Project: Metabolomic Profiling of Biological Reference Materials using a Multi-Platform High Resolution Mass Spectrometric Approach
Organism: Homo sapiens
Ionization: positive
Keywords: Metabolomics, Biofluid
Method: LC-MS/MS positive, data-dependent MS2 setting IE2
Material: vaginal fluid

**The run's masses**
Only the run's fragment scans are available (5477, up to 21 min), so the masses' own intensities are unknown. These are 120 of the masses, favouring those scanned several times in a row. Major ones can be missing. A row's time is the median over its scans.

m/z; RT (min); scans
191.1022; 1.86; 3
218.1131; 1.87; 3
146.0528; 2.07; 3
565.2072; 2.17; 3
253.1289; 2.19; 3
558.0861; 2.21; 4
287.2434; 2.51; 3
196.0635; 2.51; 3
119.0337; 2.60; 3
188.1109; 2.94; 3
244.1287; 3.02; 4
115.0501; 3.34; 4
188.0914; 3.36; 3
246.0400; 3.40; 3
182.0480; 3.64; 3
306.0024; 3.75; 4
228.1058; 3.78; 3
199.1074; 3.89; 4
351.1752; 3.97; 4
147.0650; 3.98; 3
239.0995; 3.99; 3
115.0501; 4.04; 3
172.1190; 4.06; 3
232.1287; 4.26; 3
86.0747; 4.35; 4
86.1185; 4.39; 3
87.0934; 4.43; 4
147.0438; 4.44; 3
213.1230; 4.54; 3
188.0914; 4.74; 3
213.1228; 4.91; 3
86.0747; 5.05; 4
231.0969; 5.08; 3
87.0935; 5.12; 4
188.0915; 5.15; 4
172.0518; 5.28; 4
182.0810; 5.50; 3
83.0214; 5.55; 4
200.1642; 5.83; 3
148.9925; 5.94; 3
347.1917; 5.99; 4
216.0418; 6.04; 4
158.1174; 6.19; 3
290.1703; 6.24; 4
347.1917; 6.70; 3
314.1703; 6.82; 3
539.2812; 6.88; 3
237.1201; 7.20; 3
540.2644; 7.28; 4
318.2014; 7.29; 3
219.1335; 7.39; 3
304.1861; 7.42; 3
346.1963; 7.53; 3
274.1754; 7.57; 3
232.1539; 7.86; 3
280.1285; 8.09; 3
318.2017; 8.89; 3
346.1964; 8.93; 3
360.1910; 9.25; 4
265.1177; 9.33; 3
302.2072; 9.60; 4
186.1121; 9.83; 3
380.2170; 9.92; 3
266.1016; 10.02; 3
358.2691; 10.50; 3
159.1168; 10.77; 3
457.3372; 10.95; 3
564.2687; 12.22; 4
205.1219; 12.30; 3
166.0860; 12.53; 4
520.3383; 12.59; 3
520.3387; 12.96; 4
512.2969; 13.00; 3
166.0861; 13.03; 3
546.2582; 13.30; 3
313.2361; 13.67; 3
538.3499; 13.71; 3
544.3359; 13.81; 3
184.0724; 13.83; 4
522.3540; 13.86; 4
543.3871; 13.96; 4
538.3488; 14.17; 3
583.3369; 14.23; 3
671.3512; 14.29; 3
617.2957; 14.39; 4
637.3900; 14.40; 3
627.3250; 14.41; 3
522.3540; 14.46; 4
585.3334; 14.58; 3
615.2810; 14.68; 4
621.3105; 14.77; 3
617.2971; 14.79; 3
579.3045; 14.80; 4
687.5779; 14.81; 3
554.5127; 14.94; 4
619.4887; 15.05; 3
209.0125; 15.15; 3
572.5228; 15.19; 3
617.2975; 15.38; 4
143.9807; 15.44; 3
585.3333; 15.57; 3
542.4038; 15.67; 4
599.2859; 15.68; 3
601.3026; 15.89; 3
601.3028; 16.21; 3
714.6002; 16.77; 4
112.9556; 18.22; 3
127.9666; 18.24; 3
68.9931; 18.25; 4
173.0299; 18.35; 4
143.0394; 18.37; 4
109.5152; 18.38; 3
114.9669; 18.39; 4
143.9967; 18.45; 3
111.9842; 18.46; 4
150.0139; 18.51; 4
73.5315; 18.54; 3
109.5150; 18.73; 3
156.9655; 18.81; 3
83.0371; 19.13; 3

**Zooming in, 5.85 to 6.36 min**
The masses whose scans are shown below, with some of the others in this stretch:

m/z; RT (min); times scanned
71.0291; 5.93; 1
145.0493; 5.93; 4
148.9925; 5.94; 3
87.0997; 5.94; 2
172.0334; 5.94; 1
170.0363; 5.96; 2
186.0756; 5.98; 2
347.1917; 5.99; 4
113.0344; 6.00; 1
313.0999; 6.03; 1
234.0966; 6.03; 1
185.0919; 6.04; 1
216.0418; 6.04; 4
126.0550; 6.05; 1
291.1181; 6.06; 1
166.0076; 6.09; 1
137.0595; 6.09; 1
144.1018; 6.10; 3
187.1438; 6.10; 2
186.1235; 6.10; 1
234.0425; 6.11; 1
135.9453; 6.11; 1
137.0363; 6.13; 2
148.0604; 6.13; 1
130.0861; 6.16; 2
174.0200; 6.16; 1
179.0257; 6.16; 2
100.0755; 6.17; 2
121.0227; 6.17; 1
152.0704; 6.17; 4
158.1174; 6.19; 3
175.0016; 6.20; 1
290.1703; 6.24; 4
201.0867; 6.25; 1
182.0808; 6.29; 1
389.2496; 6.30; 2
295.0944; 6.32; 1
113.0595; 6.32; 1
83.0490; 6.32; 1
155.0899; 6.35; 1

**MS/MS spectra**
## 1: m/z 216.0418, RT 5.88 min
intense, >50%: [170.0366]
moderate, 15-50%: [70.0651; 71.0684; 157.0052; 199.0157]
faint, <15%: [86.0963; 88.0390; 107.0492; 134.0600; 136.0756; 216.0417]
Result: C9H11ClNO3+; most likely C9H10ClNO3 as [M+H]+. No structure assigned. Likely class: Carboxylic acids and derivatives.
Peak formulas, by exact mass: 216.0417 C9H11ClNO3+ (precursor); 199.0157 C9H8ClO3+ (loss of NH3); 170.0366 C8H9ClNO+ (loss of CH2O2); 157.0052 C7H6ClO2+ (loss of C2H5NO); 134.0600 C8H8NO+ (loss of CH3ClO2); 70.0651 C4H8N+ (loss of C5H3ClO3)

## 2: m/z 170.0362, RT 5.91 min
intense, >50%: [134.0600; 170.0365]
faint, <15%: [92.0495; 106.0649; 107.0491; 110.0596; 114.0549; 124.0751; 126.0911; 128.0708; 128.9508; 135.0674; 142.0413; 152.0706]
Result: The ion is C8H9ClNO+. May be an in-source fragment.
Peak formulas, by exact mass: 170.0365 C8H9ClNO+ (precursor); 135.0674 C8H9NO+•; 134.0600 C8H8NO+ (loss of HCl); 106.0649 C7H8N+ (loss of CHClO); 92.0495 C6H6N+ (loss of C2H3ClO)

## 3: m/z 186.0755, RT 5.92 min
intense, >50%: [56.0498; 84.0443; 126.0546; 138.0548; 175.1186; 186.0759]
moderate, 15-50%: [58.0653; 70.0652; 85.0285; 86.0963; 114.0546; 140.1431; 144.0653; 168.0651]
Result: The ion is C8H12NO4+.
Peak formulas, by exact mass: 186.0759 C8H12NO4+ (precursor); 168.0651 C8H10NO3+ (loss of H2O); 144.0653 C6H10NO3+ (loss of C2H2O); 138.0548 C7H8NO2+ (loss of CH4O2); 126.0546 C6H8NO2+ (loss of C2H4O2); 114.0546 C5H8NO2+ (loss of C3H4O2); 86.0963 C5H12N+ (loss of C3O4); 85.0285 C4H5O2+ (loss of C4H7NO2); 84.0443 C4H6NO+ (loss of C4H6O3); 70.0652 C4H8N+ (loss of C4H4O4); 58.0653 C3H8N+ (loss of C5H4O4); 56.0498 C3H6N+ (loss of C5H6O4)

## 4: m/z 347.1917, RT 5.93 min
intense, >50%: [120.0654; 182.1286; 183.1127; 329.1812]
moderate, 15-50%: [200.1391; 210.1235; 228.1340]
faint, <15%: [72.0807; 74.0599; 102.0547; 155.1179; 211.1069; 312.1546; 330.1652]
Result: C14H27N4O6+; most likely C14H26N4O6 as [M+H]+. No structure assigned. Likely class: Carboxylic acids and derivatives.
Peak formulas, by exact mass: 330.1652 C14H24N3O6+ (loss of NH3); 329.1812 C14H25N4O5+ (loss of H2O); 312.1546 C14H22N3O5+ (loss of H2O + NH3); 228.1340 C10H18N3O3+ (loss of C4H9NO3); 211.1069 C10H15N2O3+ (loss of C4H12N2O3); 210.1235 C10H16N3O2+ (loss of C4H11NO4); 200.1391 C9H18N3O2+ (loss of C5H9NO4); 183.1127 C9H15N2O2+ (loss of C5H12N2O4); 182.1286 C9H16N3O+ (loss of C5H11NO5); 155.1179 C8H15N2O+ (loss of C6H12N2O5); 120.0654 C4H10NO3+; 102.0547 C4H8NO2+; 74.0599 C3H8NO+; 72.0807 C4H10N+
Possible structures for C14H26N4O6 [M+H]+ (probability): Gln-Val-Thr, CC(C)C(NC(=O)C(N)CCC(N)=O)C(=O)NC(C(=O)O)C(C)O, p=0.44; other, p=0.56

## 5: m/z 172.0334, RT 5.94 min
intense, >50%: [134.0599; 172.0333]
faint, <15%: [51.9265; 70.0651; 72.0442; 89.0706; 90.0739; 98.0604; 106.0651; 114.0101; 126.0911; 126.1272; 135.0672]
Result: Ion formula probably C8H9ClNO+. The selected precursor is its M+2 isotope peak.

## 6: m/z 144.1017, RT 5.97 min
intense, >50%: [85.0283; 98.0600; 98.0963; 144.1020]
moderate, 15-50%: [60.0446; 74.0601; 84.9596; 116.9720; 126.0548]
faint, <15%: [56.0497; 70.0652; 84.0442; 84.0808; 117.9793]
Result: The ion is C7H14NO2+. Likely class: Carboxylic acids and derivatives.
Peak formulas, by exact mass: 144.1020 C7H14NO2+ (precursor); 98.0963 C6H12N+ (loss of CH2O2); 98.0600 C5H8NO+ (loss of C2H6O); 85.0283 C4H5O2+ (loss of C3H9N); 84.0808 C5H10N+ (loss of C2H4O2); 84.0442 C4H6NO+ (loss of C3H8O); 74.0601 C3H8NO+ (loss of C4H6O); 70.0652 C4H8N+ (loss of C3H6O2); 60.0446 C2H6NO+ (loss of C5H8O); 56.0497 C3H6N+ (loss of C4H8O2)

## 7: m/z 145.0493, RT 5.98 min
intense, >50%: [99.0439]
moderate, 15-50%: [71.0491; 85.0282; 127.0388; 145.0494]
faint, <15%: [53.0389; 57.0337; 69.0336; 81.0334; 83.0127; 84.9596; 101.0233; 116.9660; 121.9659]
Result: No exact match. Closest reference: Monomethyl glutaric acid, COC(=O)CCCC(=O)O ([M+H-H2O]+ 129.0546), shifted by +15.9949 (+O). That gives C6H9O4+. The link is tentative.
Peak formulas, by exact mass: 145.0494 C6H9O4+ (precursor); 127.0388 C6H7O3+ (loss of H2O); 101.0233 C4H5O3+ (loss of C2H4O); 99.0439 C5H7O2+ (loss of CH2O2); 85.0282 C4H5O2+ (loss of C2H4O2); 81.0334 C5H5O+ (loss of CH2O2 + H2O); 71.0491 C4H7O+ (loss of C2H2O3); 69.0336 C4H5O+ (loss of C2H4O3); 57.0337 C3H5O+ (loss of C3H4O3); 53.0389 C4H5+ (loss of C2H4O4)

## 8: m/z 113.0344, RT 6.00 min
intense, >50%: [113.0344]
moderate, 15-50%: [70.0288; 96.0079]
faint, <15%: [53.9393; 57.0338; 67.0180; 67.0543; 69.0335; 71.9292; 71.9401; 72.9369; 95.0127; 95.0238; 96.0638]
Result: C4H5N2O2+; most likely C4H4N2O2 as [M+H]+. No structure assigned.
Peak formulas, by exact mass: 113.0344 C4H5N2O2+ (precursor); 96.0079 C4H2NO2+ (loss of NH3); 95.0238 C4H3N2O+ (loss of H2O); 70.0288 C3H4NO+ (loss of HNCO); 57.0338 C3H5O+ (loss of CN2O)
Possible structures for C4H4N2O2 [M+H]+ (probability): Uracil, O=c1cc[nH]c(=O)[nH]1, p=0.49; other, p=0.51

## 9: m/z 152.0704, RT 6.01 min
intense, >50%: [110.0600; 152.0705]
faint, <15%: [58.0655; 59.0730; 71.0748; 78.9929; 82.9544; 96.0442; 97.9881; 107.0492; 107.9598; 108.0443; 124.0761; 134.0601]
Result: The ion is C8H10NO2+.
Peak formulas, by exact mass: 152.0705 C8H10NO2+ (precursor); 134.0601 C8H8NO+ (loss of H2O); 124.0761 C7H10NO+ (loss of CO); 110.0600 C6H8NO+ (loss of C2H2O); 107.0492 C7H7O+ (loss of CH3NO); 96.0442 C5H6NO+ (loss of C3H4O)

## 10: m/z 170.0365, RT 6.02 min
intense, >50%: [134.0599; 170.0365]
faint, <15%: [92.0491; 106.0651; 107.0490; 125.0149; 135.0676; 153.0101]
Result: The ion is C8H9ClNO+. May be an in-source fragment.
Peak formulas, by exact mass: 170.0365 C8H9ClNO+ (precursor); 135.0676 C8H9NO+•; 134.0599 C8H8NO+ (loss of HCl); 106.0651 C7H8N+ (loss of CHClO)

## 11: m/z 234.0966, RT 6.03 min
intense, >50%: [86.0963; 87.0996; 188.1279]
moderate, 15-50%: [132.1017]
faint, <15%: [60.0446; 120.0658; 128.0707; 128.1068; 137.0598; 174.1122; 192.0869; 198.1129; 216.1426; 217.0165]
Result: C9H16NO6+; most likely C9H15NO6 as [M+H]+. No structure assigned. Likely class: Carboxylic acids and derivatives.
Peak formulas, by exact mass: 192.0869 C7H14NO5+ (loss of C2H2O); 137.0598 C8H9O2+; 132.1017 C6H14NO2+ (loss of C3H2O4); 128.1068 C7H14NO+ (loss of C2H2O5); 128.0707 C6H10NO2+ (loss of C3H6O4); 120.0658 C4H10NO3+ (loss of C5H6O3); 86.0963 C5H12N+ (loss of C4H4O6); 60.0446 C2H6NO+ (loss of C7H10O5)

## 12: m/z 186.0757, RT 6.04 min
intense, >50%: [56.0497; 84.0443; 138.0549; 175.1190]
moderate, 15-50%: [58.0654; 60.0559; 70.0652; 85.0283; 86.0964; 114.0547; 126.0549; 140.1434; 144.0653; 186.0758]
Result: The ion is C8H12NO4+.
Peak formulas, by exact mass: 186.0758 C8H12NO4+ (precursor); 144.0653 C6H10NO3+ (loss of C2H2O); 138.0549 C7H8NO2+ (loss of CH4O2); 126.0549 C6H8NO2+ (loss of C2H4O2); 114.0547 C5H8NO2+ (loss of C3H4O2); 86.0964 C5H12N+ (loss of C3O4); 85.0283 C4H5O2+ (loss of C4H7NO2); 84.0443 C4H6NO+ (loss of C4H6O3); 70.0652 C4H8N+ (loss of C4H4O4); 58.0654 C3H8N+ (loss of C5H4O4); 56.0497 C3H6N+ (loss of C5H6O4)

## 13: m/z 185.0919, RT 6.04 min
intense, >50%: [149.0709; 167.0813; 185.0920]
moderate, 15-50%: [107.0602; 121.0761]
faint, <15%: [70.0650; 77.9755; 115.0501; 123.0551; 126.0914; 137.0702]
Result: C8H13N2O3+; most likely C8H12N2O3 as [M+H]+. No structure assigned. Likely class: Diazines.
Peak formulas, by exact mass: 185.0920 C8H13N2O3+ (precursor); 167.0813 C8H11N2O2+ (loss of H2O); 149.0709 C8H9N2O+ (loss of 2 H2O); 137.0702 C7H9N2O+ (loss of CH4O2); 126.0914 C7H12NO+ (loss of CHNO2); 123.0551 C6H7N2O+ (loss of C2H6O2); 121.0761 C7H9N2+ (loss of CH2O2 + H2O); 115.0501 C4H7N2O2+ (loss of C4H6O); 107.0602 C6H7N2+ (loss of C2H6O3)
Possible structures for C8H12N2O3 [M+H]+ (probability): 4-pyrazin-2-ylbutane-1,2,3-triol, OCC(O)C(O)Cc1cnccn1, p=0.19; 3-[3-(hydroxymethyl)pyrazin-2-yl]propane-1,2-diol, OCc1nccnc1CC(O)CO, p=0.18; other, p=0.63

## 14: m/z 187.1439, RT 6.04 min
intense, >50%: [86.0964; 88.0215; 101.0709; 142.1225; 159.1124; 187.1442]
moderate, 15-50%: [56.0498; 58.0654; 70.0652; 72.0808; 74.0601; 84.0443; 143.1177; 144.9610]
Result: The ion is C9H19N2O2+.
Peak formulas, by exact mass: 187.1442 C9H19N2O2+ (precursor); 159.1124 C7H15N2O2+ (loss of C2H4); 143.1177 C7H15N2O+ (loss of C2H4O); 142.1225 C8H16NO+ (loss of CH3NO); 101.0709 C4H9N2O+ (loss of C5H10O); 86.0964 C5H12N+ (loss of C4H7NO2); 84.0443 C4H6NO+ (loss of C5H13NO); 74.0601 C3H8NO+ (loss of C6H11NO); 72.0808 C4H10N+ (loss of C5H9NO2); 70.0652 C4H8N+ (loss of C5H11NO2); 58.0654 C3H8N+ (loss of C6H11NO2); 56.0498 C3H6N+ (loss of C6H13NO2)

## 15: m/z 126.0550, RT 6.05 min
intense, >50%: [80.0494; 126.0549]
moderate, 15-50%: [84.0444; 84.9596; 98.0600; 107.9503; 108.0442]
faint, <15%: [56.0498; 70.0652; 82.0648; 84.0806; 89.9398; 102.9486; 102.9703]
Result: The ion is C6H8NO2+.
Peak formulas, by exact mass: 126.0549 C6H8NO2+ (precursor); 108.0442 C6H6NO+ (loss of H2O); 98.0600 C5H8NO+ (loss of CO); 84.0444 C4H6NO+ (loss of C2H2O); 82.0648 C5H8N+ (loss of CO2); 80.0494 C5H6N+ (loss of CH2O2); 70.0652 C4H8N+ (loss of C2O2); 56.0498 C3H6N+ (loss of C3H2O2)

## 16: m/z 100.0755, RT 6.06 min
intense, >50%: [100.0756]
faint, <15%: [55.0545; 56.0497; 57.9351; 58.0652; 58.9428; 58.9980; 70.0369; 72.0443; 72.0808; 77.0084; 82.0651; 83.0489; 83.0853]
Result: The ion is C5H10NO+.
Peak formulas, by exact mass: 100.0756 C5H10NO+ (precursor); 83.0489 C5H7O+ (loss of NH3); 82.0651 C5H8N+ (loss of H2O); 72.0808 C4H10N+ (loss of CO); 72.0443 C3H6NO+ (loss of C2H4); 58.0652 C3H8N+ (loss of C2H2O); 56.0497 C3H6N+ (loss of C2H4O); 55.0545 C4H7+ (loss of CH3NO)
Possible structures for C5H11NO2 [M+H-H2O]+ (probability): VALINE, CC(C)C(N)C(=O)O, p=0.05; 5-aminopentanoate, NCCCCC(=O)O, p=0.04; 2-amino-4-hydroxypentan-3-one, CC(N)C(=O)C(C)O, p=0.04; other, p=0.87

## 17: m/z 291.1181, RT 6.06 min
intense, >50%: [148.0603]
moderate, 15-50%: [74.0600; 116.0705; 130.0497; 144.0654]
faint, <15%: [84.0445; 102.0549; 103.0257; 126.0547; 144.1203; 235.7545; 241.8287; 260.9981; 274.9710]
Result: Tentatively CC(O)C(=O)NC(C)C(=O)NC(CCC(=O)O)C(=O)O or a related isomer (C11H18N2O7, [M+H]+). Likely class: Carboxylic acids and derivatives.
Peak formulas, by exact mass: 148.0603 C5H10NO4+ (loss of C6H9NO3); 144.0654 C6H10NO3+ (loss of C5H9NO4); 130.0497 C5H8NO3+ (loss of C6H11NO4); 126.0547 C6H8NO2+ (loss of C5H11NO5); 116.0705 C5H10NO2+ (loss of C6H9NO5); 102.0549 C4H8NO2+ (loss of C7H11NO5); 84.0445 C4H6NO+; 74.0600 C3H8NO+

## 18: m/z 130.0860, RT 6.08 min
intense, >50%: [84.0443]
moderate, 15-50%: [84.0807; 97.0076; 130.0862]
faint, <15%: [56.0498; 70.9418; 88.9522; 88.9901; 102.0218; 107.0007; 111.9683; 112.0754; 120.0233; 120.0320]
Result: The ion is C6H12NO2+. Likely class: Carboxylic acids and derivatives. May be an in-source fragment.
Peak formulas, by exact mass: 130.0862 C6H12NO2+ (precursor); 112.0754 C6H10NO+ (loss of H2O); 84.0807 C5H10N+ (loss of CH2O2); 84.0443 C4H6NO+ (loss of C2H6O); 56.0498 C3H6N+ (loss of C3H6O2)

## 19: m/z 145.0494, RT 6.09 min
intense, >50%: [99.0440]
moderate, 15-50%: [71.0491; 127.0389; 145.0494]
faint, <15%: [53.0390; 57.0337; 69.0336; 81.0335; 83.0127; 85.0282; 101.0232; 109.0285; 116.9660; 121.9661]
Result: Level 3: related to the [M+H-H2O]+ ion of Monomethyl glutaric acid, COC(=O)CCCC(=O)O, with +O (+15.9949 Da). Ion formula C6H9O4+. Treat the relationship as a lead only.
Peak formulas, by exact mass: 145.0494 C6H9O4+ (precursor); 127.0389 C6H7O3+ (loss of H2O); 101.0232 C4H5O3+ (loss of C2H4O); 99.0440 C5H7O2+ (loss of CH2O2); 85.0282 C4H5O2+ (loss of C2H4O2); 81.0335 C5H5O+ (loss of CH2O2 + H2O); 71.0491 C4H7O+ (loss of C2H2O3); 69.0336 C4H5O+ (loss of C2H4O3); 57.0337 C3H5O+ (loss of C3H4O3); 53.0390 C4H5+ (loss of C2H4O4)

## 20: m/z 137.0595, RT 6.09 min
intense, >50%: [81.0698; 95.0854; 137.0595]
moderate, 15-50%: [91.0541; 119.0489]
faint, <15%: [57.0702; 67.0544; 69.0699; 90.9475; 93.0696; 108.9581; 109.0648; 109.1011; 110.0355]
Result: The ion is C8H9O2+.
Peak formulas, by exact mass: 137.0595 C8H9O2+ (precursor); 119.0489 C8H7O+ (loss of H2O); 109.0648 C7H9O+ (loss of CO); 93.0696 C7H9+ (loss of CO2); 91.0541 C7H7+ (loss of CH2O2); 81.0698 C6H9+ (loss of C2O2); 67.0544 C5H7+ (loss of C3H2O2)

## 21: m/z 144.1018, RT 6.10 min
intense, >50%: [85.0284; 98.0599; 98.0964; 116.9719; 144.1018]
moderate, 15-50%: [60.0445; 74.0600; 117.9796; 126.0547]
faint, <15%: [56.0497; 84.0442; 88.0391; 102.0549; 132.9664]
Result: The ion is C7H14NO2+. Likely class: Carboxylic acids and derivatives.
Peak formulas, by exact mass: 144.1018 C7H14NO2+ (precursor); 102.0549 C4H8NO2+ (loss of C3H6); 98.0964 C6H12N+ (loss of CH2O2); 98.0599 C5H8NO+ (loss of C2H6O); 88.0391 C3H6NO2+ (loss of C4H8); 85.0284 C4H5O2+ (loss of C3H9N); 84.0442 C4H6NO+ (loss of C3H8O); 74.0600 C3H8NO+ (loss of C4H6O); 60.0445 C2H6NO+ (loss of C5H8O); 56.0497 C3H6N+ (loss of C4H8O2)

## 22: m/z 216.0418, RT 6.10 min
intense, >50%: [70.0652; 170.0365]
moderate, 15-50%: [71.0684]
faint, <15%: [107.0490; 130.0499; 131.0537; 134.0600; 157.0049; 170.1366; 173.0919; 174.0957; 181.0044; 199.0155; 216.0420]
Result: C9H11ClNO3+; most likely C9H10ClNO3 as [M+H]+. No structure assigned. Likely class: Carboxylic acids and derivatives.
Peak formulas, by exact mass: 216.0420 C9H11ClNO3+ (precursor); 199.0155 C9H8ClO3+ (loss of NH3); 170.0365 C8H9ClNO+ (loss of CH2O2); 157.0049 C7H6ClO2+ (loss of C2H5NO); 134.0600 C8H8NO+ (loss of CH3ClO2); 70.0652 C4H8N+ (loss of C5H3ClO3)

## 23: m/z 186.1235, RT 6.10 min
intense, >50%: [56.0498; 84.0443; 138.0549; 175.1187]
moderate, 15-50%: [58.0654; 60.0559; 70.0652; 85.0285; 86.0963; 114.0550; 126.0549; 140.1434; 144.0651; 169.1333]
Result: Ion formula probably C8H16N3O2+. Another ion of the same compound would help confirm this.
Peak formulas, by exact mass: 126.0549 C6H8NO2+ (loss of C2H8N2); 114.0550 C5H8NO2+ (loss of C3H8N2); 86.0963 C5H12N+ (loss of C3H4N2O2); 85.0285 C4H5O2+ (loss of C4H11N3); 84.0443 C4H6NO+ (loss of C4H10N2O); 70.0652 C4H8N+ (loss of C4H8N2O2); 58.0654 C3H8N+ (loss of C5H8N2O2); 56.0498 C3H6N+ (loss of C5H10N2O2)

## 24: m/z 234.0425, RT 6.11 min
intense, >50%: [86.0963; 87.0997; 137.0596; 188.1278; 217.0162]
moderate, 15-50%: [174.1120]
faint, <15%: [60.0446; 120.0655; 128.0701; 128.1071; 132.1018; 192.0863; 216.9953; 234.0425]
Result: Ion formula probably C8H12NO5S+.
Peak formulas, by exact mass: 234.0425 C8H12NO5S+ (precursor); 217.0162 C8H9O5S+ (loss of NH3); 137.0596 C8H9O2+ (loss of H3NO3S); 128.0701 C6H10NO2+ (loss of C2H2O3S); 120.0655 C4H10NO3+ (loss of C4H2O2S); 86.0963 C5H12N+ (loss of C3O5S); 60.0446 C2H6NO+ (loss of C6H6O4S)
Possible structures for C8H11NO5S [M+H]+ (probability): dopamine 3-O-sulfate, NCCc1ccc(O)c(OS(=O)(=O)O)c1, p=0.16; other, p=0.84

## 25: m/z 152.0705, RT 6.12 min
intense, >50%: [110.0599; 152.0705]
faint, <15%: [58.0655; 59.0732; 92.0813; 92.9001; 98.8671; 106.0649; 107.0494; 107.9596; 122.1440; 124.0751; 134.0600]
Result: The ion is C8H10NO2+.
Peak formulas, by exact mass: 152.0705 C8H10NO2+ (precursor); 134.0600 C8H8NO+ (loss of H2O); 124.0751 C7H10NO+ (loss of CO); 110.0599 C6H8NO+ (loss of C2H2O); 107.0494 C7H7O+ (loss of CH3NO)

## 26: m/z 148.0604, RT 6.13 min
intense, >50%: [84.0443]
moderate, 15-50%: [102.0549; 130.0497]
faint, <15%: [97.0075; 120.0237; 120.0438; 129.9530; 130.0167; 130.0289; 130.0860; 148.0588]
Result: C5H9NO4, seen as [M+H]+; assigned to glutamic acid, NC(CCC(=O)O)C(=O)O. Likely class: Carboxylic acids and derivatives.
Peak formulas, by exact mass: 148.0588 C5H10NO4+ (precursor); 130.0497 C5H8NO3+ (loss of H2O); 102.0549 C4H8NO2+ (loss of CH2O2); 84.0443 C4H6NO+ (loss of CH2O2 + H2O)
Possible structures for C5H9NO4 [M+H]+ (probability): glutamic acid, NC(CCC(=O)O)C(=O)O, p=0.92; other, p=0.08

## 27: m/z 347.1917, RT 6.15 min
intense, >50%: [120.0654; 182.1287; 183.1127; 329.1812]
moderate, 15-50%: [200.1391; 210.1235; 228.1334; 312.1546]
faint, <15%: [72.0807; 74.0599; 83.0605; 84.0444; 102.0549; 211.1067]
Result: C14H27N4O6+; most likely C14H26N4O6 as [M+H]+. No structure assigned. Likely class: Carboxylic acids and derivatives.
Peak formulas, by exact mass: 329.1812 C14H25N4O5+ (loss of H2O); 312.1546 C14H22N3O5+ (loss of H2O + NH3); 228.1334 C10H18N3O3+ (loss of C4H9NO3); 211.1067 C10H15N2O3+ (loss of C4H12N2O3); 210.1235 C10H16N3O2+ (loss of C4H11NO4); 200.1391 C9H18N3O2+ (loss of C5H9NO4); 183.1127 C9H15N2O2+ (loss of C5H12N2O4); 182.1287 C9H16N3O+ (loss of C5H11NO5); 120.0654 C4H10NO3+; 102.0549 C4H8NO2+; 84.0444 C4H6NO+; 83.0605 C4H7N2+; 74.0599 C3H8NO+; 72.0807 C4H10N+
Possible structures for C14H26N4O6 [M+H]+ (probability): Gln-Val-Thr, CC(C)C(NC(=O)C(N)CCC(N)=O)C(=O)NC(C(=O)O)C(C)O, p=0.44; other, p=0.56

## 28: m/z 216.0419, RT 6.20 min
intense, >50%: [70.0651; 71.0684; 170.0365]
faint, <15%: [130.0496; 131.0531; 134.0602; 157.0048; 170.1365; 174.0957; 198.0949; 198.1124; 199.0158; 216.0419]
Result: C9H11ClNO3+; most likely C9H10ClNO3 as [M+H]+. No structure assigned. Likely class: Carboxylic acids and derivatives.
Peak formulas, by exact mass: 216.0419 C9H11ClNO3+ (precursor); 199.0158 C9H8ClO3+ (loss of NH3); 170.0365 C8H9ClNO+ (loss of CH2O2); 157.0048 C7H6ClO2+ (loss of C2H5NO); 70.0651 C4H8N+ (loss of C5H3ClO3)

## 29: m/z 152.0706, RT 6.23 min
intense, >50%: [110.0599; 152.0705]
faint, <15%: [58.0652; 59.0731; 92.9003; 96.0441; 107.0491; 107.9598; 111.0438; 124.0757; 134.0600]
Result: The ion is C8H10NO2+.
Peak formulas, by exact mass: 152.0705 C8H10NO2+ (precursor); 134.0600 C8H8NO+ (loss of H2O); 124.0757 C7H10NO+ (loss of CO); 111.0438 C6H7O2+ (loss of C2H3N); 110.0599 C6H8NO+ (loss of C2H2O); 107.0491 C7H7O+ (loss of CH3NO); 96.0441 C5H6NO+ (loss of C3H4O)

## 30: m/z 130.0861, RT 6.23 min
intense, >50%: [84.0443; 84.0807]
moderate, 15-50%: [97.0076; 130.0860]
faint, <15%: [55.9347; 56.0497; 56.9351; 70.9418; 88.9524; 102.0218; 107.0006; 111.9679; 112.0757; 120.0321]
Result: The ion is C6H12NO2+. Likely class: Carboxylic acids and derivatives.
Peak formulas, by exact mass: 130.0860 C6H12NO2+ (precursor); 112.0757 C6H10NO+ (loss of H2O); 84.0807 C5H10N+ (loss of CH2O2); 84.0443 C4H6NO+ (loss of C2H6O); 56.0497 C3H6N+ (loss of C3H6O2)

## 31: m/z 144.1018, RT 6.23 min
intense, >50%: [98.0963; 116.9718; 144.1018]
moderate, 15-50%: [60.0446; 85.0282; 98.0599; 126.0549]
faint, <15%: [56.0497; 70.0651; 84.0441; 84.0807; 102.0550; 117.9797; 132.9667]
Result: The ion is C7H14NO2+. Likely class: Carboxylic acids and derivatives.
Peak formulas, by exact mass: 144.1018 C7H14NO2+ (precursor); 102.0550 C4H8NO2+ (loss of C3H6); 98.0963 C6H12N+ (loss of CH2O2); 98.0599 C5H8NO+ (loss of C2H6O); 85.0282 C4H5O2+ (loss of C3H9N); 84.0807 C5H10N+ (loss of C2H4O2); 84.0441 C4H6NO+ (loss of C3H8O); 70.0651 C4H8N+ (loss of C3H6O2); 60.0446 C2H6NO+ (loss of C5H8O); 56.0497 C3H6N+ (loss of C4H8O2)

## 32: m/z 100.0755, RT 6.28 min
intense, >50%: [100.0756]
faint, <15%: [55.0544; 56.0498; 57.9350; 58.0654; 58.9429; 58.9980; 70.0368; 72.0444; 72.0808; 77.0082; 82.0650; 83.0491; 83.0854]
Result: The ion is C5H10NO+.
Peak formulas, by exact mass: 100.0756 C5H10NO+ (precursor); 83.0491 C5H7O+ (loss of NH3); 82.0650 C5H8N+ (loss of H2O); 72.0808 C4H10N+ (loss of CO); 72.0444 C3H6NO+ (loss of C2H4); 58.0654 C3H8N+ (loss of C2H2O); 56.0498 C3H6N+ (loss of C2H4O); 55.0544 C4H7+ (loss of CH3NO)

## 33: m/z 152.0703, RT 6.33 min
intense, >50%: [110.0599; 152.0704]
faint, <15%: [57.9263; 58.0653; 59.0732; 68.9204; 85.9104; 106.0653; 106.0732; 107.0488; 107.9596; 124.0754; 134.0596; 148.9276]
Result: The ion is C8H10NO2+.
Peak formulas, by exact mass: 152.0704 C8H10NO2+ (precursor); 134.0596 C8H8NO+ (loss of H2O); 124.0754 C7H10NO+ (loss of CO); 110.0599 C6H8NO+ (loss of C2H2O); 107.0488 C7H7O+ (loss of CH3NO); 106.0653 C7H8N+ (loss of CH2O2)

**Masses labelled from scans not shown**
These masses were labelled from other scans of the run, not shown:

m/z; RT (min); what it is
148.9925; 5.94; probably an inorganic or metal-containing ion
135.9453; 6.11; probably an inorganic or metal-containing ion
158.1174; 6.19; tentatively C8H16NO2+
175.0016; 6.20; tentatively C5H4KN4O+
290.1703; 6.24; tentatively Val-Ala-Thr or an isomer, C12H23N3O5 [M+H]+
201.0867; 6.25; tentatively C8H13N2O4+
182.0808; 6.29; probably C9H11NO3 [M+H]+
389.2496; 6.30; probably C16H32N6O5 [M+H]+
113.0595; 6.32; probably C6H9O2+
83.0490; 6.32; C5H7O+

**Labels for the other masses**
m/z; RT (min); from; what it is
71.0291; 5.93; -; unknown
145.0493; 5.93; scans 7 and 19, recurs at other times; C6H9O4+ (perhaps background, or a peak's tail)
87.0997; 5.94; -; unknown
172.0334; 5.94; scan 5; perhaps an isotope peak of C8H9ClNO+
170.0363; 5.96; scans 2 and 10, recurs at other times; C8H9ClNO+ (perhaps background, or a peak's tail)
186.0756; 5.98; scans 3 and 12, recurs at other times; C8H12NO4+ (perhaps background, or a peak's tail)
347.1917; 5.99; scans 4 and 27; probably C14H26N4O6 [M+H]+
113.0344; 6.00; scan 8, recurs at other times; probably C4H4N2O2 [M+H]+ (perhaps background, or a peak's tail)
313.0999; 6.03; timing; probably [M+Na]+ of the molecule that gives 291.1181 (tentatively CC(O)C(=O)NC(C)C(=O)NC(CCC(=O)O)C(=O)O or an isomer)
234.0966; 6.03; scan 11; probably C9H15NO6 [M+H]+
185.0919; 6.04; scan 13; probably C8H12N2O3 [M+H]+
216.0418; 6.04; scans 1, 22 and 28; probably C9H10ClNO3 [M+H]+
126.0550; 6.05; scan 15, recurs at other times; C6H8NO2+ (perhaps background, or a peak's tail)
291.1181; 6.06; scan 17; tentatively CC(O)C(=O)NC(C)C(=O)NC(CCC(=O)O)C(=O)O or an isomer, C11H18N2O7 [M+H]+
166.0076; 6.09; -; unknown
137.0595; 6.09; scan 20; C8H9O2+
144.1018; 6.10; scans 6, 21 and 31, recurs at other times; C7H14NO2+ (perhaps background, or a peak's tail)
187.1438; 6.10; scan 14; C9H19N2O2+
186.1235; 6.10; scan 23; tentatively C8H16N3O2+
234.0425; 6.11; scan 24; tentatively C8H12NO5S+
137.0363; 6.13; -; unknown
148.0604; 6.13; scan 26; glutamic acid, C5H9NO4 [M+H]+
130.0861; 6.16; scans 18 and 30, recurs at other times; C6H12NO2+ (perhaps background, or a peak's tail)
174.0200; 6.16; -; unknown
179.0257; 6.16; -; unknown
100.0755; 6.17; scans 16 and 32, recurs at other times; C5H10NO+ (perhaps background, or a peak's tail)
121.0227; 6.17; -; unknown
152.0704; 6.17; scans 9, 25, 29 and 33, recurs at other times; C8H10NO2+ (perhaps background, or a peak's tail)
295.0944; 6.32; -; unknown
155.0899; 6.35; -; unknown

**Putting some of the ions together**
- At 6.06 min, 2 masses probably come from one molecule, tentatively CC(O)C(=O)NC(C)C(=O)NC(CCC(=O)O)C(=O)O or an isomer (C11H18N2O7): 291.1181 [M+H]+ and 313.0999 [M+Na]+.